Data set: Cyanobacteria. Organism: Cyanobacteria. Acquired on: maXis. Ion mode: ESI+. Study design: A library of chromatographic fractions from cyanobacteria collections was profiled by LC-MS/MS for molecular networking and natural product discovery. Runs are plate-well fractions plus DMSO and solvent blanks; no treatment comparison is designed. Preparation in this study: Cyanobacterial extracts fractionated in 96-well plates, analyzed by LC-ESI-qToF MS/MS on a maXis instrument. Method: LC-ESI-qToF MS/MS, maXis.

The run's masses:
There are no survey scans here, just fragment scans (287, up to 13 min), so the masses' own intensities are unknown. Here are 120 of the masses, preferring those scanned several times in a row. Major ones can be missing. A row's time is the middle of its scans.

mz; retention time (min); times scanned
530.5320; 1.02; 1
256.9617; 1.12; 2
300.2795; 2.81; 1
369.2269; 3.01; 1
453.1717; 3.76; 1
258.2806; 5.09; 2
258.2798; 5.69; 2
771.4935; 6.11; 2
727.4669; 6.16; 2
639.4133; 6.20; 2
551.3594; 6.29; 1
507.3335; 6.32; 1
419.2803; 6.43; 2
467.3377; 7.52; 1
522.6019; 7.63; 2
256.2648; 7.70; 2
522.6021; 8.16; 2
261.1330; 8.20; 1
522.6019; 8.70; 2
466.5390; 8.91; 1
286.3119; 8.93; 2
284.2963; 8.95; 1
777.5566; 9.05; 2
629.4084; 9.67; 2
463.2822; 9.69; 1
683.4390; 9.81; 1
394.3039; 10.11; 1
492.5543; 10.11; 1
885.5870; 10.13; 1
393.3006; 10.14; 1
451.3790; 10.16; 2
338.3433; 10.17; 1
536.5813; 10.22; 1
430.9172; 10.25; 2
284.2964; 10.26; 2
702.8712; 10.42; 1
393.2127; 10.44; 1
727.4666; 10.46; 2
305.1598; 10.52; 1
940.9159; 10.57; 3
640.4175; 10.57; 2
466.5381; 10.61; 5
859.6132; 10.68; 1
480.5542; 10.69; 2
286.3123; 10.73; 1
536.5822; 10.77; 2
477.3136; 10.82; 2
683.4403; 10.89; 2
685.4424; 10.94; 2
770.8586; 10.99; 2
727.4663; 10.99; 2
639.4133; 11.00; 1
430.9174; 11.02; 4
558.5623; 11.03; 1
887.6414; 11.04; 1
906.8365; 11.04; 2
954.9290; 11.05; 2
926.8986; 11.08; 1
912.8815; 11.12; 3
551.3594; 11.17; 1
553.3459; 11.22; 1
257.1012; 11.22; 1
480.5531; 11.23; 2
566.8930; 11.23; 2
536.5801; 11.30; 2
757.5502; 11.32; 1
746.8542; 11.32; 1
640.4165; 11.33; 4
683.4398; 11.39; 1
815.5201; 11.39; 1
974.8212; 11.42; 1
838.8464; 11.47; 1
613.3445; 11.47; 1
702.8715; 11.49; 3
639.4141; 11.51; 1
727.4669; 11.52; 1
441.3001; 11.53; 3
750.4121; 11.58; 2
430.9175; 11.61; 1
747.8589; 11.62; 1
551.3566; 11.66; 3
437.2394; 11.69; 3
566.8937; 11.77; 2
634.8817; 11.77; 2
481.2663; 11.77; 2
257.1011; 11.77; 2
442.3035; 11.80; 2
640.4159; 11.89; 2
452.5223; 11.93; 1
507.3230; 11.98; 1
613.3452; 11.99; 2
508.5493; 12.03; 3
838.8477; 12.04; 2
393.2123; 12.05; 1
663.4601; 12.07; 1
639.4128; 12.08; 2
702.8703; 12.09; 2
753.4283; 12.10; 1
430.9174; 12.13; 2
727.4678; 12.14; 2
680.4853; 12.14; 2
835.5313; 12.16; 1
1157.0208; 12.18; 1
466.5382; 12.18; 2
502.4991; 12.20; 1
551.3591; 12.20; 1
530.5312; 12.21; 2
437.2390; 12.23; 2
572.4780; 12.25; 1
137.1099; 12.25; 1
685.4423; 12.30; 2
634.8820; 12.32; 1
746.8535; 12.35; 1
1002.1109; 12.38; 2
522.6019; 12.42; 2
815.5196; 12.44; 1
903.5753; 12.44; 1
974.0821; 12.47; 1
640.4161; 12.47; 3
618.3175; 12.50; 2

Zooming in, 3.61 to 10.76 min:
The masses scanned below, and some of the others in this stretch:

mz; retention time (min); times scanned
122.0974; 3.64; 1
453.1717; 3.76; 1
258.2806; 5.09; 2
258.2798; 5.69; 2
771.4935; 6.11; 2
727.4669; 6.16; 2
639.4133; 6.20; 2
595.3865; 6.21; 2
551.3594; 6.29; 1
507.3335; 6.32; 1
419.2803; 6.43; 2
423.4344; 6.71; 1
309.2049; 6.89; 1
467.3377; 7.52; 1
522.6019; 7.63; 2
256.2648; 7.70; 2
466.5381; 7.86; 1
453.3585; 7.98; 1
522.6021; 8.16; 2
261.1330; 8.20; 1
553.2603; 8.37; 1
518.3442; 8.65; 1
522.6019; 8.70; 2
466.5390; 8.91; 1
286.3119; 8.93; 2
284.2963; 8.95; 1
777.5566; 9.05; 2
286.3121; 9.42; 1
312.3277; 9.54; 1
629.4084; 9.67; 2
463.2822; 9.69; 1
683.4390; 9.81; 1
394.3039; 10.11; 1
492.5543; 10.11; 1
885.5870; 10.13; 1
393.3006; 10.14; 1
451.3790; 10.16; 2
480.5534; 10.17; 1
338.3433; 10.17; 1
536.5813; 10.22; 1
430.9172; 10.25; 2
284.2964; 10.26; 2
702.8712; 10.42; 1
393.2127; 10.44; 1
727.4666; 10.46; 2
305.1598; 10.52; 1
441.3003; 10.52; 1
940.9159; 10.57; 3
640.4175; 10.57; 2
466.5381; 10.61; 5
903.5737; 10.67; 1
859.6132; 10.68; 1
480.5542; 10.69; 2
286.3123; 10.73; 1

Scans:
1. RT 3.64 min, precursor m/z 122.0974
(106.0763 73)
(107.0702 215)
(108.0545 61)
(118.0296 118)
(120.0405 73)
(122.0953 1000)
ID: Best ion formula, uncertain: C8H12N+.

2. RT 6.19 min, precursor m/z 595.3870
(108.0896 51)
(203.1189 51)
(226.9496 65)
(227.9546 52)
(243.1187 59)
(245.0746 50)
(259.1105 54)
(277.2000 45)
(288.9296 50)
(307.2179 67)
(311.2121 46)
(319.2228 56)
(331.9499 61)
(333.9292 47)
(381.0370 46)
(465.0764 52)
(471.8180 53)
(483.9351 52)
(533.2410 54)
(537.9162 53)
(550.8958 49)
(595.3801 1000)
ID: Best ion formula, uncertain: C31H56NaO9+. Another ion of the same compound would help confirm this.

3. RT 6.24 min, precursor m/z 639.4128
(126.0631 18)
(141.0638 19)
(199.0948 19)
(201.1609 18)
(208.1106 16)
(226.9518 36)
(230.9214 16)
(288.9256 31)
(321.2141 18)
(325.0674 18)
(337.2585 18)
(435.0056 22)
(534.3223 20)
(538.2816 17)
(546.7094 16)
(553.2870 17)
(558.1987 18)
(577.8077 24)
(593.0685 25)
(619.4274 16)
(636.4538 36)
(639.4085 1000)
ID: Best ion formula, uncertain: C33H60NaO10+. Another ion of the same compound would help confirm this.

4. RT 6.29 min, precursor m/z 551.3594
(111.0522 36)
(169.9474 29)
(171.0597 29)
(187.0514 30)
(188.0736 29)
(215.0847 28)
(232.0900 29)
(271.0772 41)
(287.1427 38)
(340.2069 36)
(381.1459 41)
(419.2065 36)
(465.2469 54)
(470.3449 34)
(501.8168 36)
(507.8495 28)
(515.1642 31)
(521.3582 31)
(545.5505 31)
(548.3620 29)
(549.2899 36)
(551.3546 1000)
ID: Best ion formula, uncertain: C29H52NaO8+. Another ion of the same compound would help confirm this.

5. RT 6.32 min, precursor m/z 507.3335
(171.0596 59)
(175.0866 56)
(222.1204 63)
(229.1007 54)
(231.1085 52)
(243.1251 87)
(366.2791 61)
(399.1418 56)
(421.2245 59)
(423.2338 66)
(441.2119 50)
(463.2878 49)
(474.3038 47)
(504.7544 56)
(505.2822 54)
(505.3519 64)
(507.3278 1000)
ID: Best ion formula, uncertain: C29H47O7+. A better scan would help confirm this.

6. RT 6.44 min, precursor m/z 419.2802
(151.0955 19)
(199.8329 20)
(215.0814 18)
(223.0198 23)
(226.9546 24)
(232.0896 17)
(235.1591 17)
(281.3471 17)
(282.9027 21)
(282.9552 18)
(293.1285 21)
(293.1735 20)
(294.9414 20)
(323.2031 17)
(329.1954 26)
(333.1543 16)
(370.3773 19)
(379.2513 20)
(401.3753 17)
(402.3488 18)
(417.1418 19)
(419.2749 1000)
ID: Composition C23H40NaO5+; not identified further. Another ion of the same compound would help confirm this.

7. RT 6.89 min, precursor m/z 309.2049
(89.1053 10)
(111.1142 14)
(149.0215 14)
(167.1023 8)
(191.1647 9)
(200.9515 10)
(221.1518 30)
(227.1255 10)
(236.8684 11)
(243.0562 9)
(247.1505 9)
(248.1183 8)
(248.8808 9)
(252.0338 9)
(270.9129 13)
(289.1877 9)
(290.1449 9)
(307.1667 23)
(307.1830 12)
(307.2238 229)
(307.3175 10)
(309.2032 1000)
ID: Best ion formula, uncertain: C16H30NaO4+. A better scan would help confirm this.

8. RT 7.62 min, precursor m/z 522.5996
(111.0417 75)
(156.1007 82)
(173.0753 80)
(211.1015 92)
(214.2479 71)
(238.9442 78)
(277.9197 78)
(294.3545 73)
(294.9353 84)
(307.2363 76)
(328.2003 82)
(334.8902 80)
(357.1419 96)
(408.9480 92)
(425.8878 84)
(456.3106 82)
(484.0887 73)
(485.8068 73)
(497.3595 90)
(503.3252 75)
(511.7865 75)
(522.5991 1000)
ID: Best ion formula, uncertain: C36H76N+. A better scan would help confirm this.

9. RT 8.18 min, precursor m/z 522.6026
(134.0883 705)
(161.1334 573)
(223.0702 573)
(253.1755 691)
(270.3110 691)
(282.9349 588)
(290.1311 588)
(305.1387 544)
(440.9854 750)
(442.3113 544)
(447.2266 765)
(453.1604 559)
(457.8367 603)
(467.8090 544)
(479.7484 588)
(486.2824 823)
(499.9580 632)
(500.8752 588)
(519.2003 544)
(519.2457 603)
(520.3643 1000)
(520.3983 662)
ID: Best ion formula, uncertain: C36H76N+. A better scan would help confirm this.

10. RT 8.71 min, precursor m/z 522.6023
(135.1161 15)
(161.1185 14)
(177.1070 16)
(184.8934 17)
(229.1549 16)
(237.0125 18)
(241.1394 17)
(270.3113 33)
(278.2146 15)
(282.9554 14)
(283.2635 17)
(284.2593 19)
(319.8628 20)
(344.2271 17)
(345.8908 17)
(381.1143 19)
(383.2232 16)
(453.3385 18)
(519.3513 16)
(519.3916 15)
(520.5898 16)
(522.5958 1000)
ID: Best ion formula, uncertain: C36H76N+. A better scan would help confirm this.

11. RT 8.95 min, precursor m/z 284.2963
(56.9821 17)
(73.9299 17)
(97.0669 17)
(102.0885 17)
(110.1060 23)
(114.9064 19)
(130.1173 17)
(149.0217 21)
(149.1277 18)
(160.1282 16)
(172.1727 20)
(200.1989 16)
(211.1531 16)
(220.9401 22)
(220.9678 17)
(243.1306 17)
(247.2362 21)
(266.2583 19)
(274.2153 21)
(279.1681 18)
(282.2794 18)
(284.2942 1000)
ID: Best ion formula, uncertain: C18H38NO+. A better scan would help confirm this.

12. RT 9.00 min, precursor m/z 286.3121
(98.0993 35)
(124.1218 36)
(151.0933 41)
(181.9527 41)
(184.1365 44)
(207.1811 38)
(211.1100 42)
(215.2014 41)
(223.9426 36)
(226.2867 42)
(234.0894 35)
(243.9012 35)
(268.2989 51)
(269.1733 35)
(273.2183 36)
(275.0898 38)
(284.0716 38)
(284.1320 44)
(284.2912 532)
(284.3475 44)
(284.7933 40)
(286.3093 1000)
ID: Composition C18H40NO+; not identified further. A better scan would help confirm this.

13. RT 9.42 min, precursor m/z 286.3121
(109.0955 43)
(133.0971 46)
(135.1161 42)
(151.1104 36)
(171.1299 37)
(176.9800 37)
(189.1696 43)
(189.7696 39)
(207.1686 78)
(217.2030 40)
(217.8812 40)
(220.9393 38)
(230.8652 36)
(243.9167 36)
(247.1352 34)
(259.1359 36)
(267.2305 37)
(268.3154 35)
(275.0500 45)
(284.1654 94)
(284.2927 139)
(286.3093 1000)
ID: Best ion formula, uncertain: C18H40NO+. A better scan would help confirm this.

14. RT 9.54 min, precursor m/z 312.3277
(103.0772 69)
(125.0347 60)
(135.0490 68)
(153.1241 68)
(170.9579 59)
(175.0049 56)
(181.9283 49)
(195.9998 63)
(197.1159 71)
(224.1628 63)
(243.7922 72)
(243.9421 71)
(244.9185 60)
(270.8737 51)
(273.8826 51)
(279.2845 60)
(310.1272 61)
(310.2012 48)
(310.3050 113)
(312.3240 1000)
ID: Best ion formula, uncertain: C20H42NO+. A better scan would help confirm this.

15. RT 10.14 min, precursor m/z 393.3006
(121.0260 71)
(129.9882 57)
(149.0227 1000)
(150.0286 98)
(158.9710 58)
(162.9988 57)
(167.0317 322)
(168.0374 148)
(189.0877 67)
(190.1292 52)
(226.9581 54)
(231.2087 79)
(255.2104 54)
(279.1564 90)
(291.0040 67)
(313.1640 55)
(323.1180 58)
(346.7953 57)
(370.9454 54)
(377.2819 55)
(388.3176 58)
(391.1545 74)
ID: Best ion formula, uncertain: C22H42NaO4+. A better scan would help confirm this.

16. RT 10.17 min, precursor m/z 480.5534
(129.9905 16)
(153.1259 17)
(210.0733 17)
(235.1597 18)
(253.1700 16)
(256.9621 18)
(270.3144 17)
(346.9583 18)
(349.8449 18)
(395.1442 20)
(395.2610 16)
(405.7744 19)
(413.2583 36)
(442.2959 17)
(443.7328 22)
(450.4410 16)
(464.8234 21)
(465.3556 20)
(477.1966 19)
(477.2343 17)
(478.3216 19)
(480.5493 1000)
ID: Best ion formula, uncertain: C33H70N+. A better scan would help confirm this.

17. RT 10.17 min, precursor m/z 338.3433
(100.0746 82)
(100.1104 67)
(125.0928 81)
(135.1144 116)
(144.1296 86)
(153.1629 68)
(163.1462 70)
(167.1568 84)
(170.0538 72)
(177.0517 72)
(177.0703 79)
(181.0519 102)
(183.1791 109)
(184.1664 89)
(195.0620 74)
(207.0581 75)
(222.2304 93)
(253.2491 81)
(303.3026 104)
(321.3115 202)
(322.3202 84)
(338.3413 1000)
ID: Best ion formula, uncertain: C22H44NO+. A better scan would help confirm this.

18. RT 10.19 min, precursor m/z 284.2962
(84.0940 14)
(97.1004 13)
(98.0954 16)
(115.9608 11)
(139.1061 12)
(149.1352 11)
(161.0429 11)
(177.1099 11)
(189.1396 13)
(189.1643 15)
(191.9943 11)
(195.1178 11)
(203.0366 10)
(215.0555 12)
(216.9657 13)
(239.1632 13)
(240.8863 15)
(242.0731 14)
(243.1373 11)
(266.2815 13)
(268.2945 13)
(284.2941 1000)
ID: Best ion formula, uncertain: C18H38NO+.

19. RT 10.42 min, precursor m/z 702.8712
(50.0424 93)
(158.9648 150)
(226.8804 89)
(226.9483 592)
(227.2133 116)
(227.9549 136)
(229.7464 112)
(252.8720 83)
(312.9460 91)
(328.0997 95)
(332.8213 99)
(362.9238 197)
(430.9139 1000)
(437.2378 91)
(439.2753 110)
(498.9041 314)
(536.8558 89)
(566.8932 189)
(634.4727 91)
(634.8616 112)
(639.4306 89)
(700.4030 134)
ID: Probably not a sample metabolite as such: salt cluster ion, C10H6O16F6Na9+. A better scan would help confirm this. (p = 0.76)

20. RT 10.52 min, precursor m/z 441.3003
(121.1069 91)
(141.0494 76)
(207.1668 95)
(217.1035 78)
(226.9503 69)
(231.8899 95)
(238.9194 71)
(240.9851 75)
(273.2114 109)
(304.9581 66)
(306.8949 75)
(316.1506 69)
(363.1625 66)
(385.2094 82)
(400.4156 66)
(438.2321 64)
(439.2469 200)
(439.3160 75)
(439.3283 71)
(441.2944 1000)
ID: Best ion formula, uncertain: C26H42NaO4+. A better scan would help confirm this.

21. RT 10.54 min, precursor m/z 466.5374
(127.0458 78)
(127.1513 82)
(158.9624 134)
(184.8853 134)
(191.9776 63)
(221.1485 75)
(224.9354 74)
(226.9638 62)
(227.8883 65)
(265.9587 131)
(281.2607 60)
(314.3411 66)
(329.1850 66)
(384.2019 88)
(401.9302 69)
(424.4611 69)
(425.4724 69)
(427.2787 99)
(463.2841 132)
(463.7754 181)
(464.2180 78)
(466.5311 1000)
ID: Best ion formula, uncertain: C32H68N+. A better scan would help confirm this.

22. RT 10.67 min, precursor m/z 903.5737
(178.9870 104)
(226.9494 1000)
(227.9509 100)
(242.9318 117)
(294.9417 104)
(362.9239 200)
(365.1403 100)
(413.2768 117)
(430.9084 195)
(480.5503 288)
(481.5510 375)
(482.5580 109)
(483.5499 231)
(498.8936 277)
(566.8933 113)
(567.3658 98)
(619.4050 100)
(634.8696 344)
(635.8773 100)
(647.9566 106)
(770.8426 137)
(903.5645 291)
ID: Best ion formula, uncertain: C55H75N4O7+. A better scan would help confirm this. Some main peaks are unassigned, so the spectrum may be mixed.

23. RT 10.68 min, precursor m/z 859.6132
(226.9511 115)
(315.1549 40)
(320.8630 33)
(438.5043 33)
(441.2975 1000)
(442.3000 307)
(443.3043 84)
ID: Composition C52H84NaO8+; not identified further. A better scan would help confirm this. (p = 0.94)

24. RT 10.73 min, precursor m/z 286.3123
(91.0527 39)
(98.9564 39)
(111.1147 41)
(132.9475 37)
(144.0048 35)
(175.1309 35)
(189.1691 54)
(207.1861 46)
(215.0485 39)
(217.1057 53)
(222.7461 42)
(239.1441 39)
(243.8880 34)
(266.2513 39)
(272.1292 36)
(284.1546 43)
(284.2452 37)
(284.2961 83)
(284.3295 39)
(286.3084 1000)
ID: Composition C18H40NO+; not identified further. A better scan would help confirm this.

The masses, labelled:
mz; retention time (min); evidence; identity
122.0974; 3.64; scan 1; tentatively C8H12N+
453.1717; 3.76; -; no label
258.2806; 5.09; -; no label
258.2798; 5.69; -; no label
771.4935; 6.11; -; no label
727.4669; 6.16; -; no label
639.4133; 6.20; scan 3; tentatively C33H60NaO10+
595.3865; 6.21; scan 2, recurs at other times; tentatively C31H56NaO9+ (perhaps background, or a peak's tail)
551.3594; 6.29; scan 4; tentatively C29H52NaO8+
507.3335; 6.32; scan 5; tentatively C29H47O7+
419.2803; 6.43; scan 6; probably C23H40NaO5+
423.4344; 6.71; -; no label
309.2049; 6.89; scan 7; tentatively C16H30NaO4+
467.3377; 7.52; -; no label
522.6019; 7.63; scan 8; tentatively C36H76N+
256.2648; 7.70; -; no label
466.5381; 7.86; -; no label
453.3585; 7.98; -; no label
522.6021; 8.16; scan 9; tentatively C36H76N+
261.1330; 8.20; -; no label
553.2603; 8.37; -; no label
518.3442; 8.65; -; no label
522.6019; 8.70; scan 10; tentatively C36H76N+
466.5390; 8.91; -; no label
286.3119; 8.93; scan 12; probably C18H40NO+
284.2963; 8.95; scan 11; tentatively C18H38NO+
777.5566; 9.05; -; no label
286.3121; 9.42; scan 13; tentatively C18H40NO+
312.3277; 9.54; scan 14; tentatively C20H42NO+
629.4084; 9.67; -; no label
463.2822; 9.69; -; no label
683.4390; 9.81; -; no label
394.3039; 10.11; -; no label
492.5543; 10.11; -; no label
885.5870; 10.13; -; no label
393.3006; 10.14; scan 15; tentatively C22H42NaO4+
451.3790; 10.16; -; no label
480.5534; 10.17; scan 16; tentatively C33H70N+
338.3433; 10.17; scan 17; tentatively C22H44NO+
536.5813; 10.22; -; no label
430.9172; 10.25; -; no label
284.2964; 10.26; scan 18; tentatively C18H38NO+
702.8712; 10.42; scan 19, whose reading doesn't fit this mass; no label
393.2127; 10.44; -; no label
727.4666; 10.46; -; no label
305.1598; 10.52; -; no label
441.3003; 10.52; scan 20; tentatively C26H42NaO4+
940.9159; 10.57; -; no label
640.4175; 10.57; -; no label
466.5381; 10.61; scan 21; tentatively C32H68N+
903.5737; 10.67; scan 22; tentatively C55H75N4O7+ (the spectrum may be mixed)
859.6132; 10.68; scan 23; probably C52H84NaO8+
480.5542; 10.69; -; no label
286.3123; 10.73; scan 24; probably C18H40NO+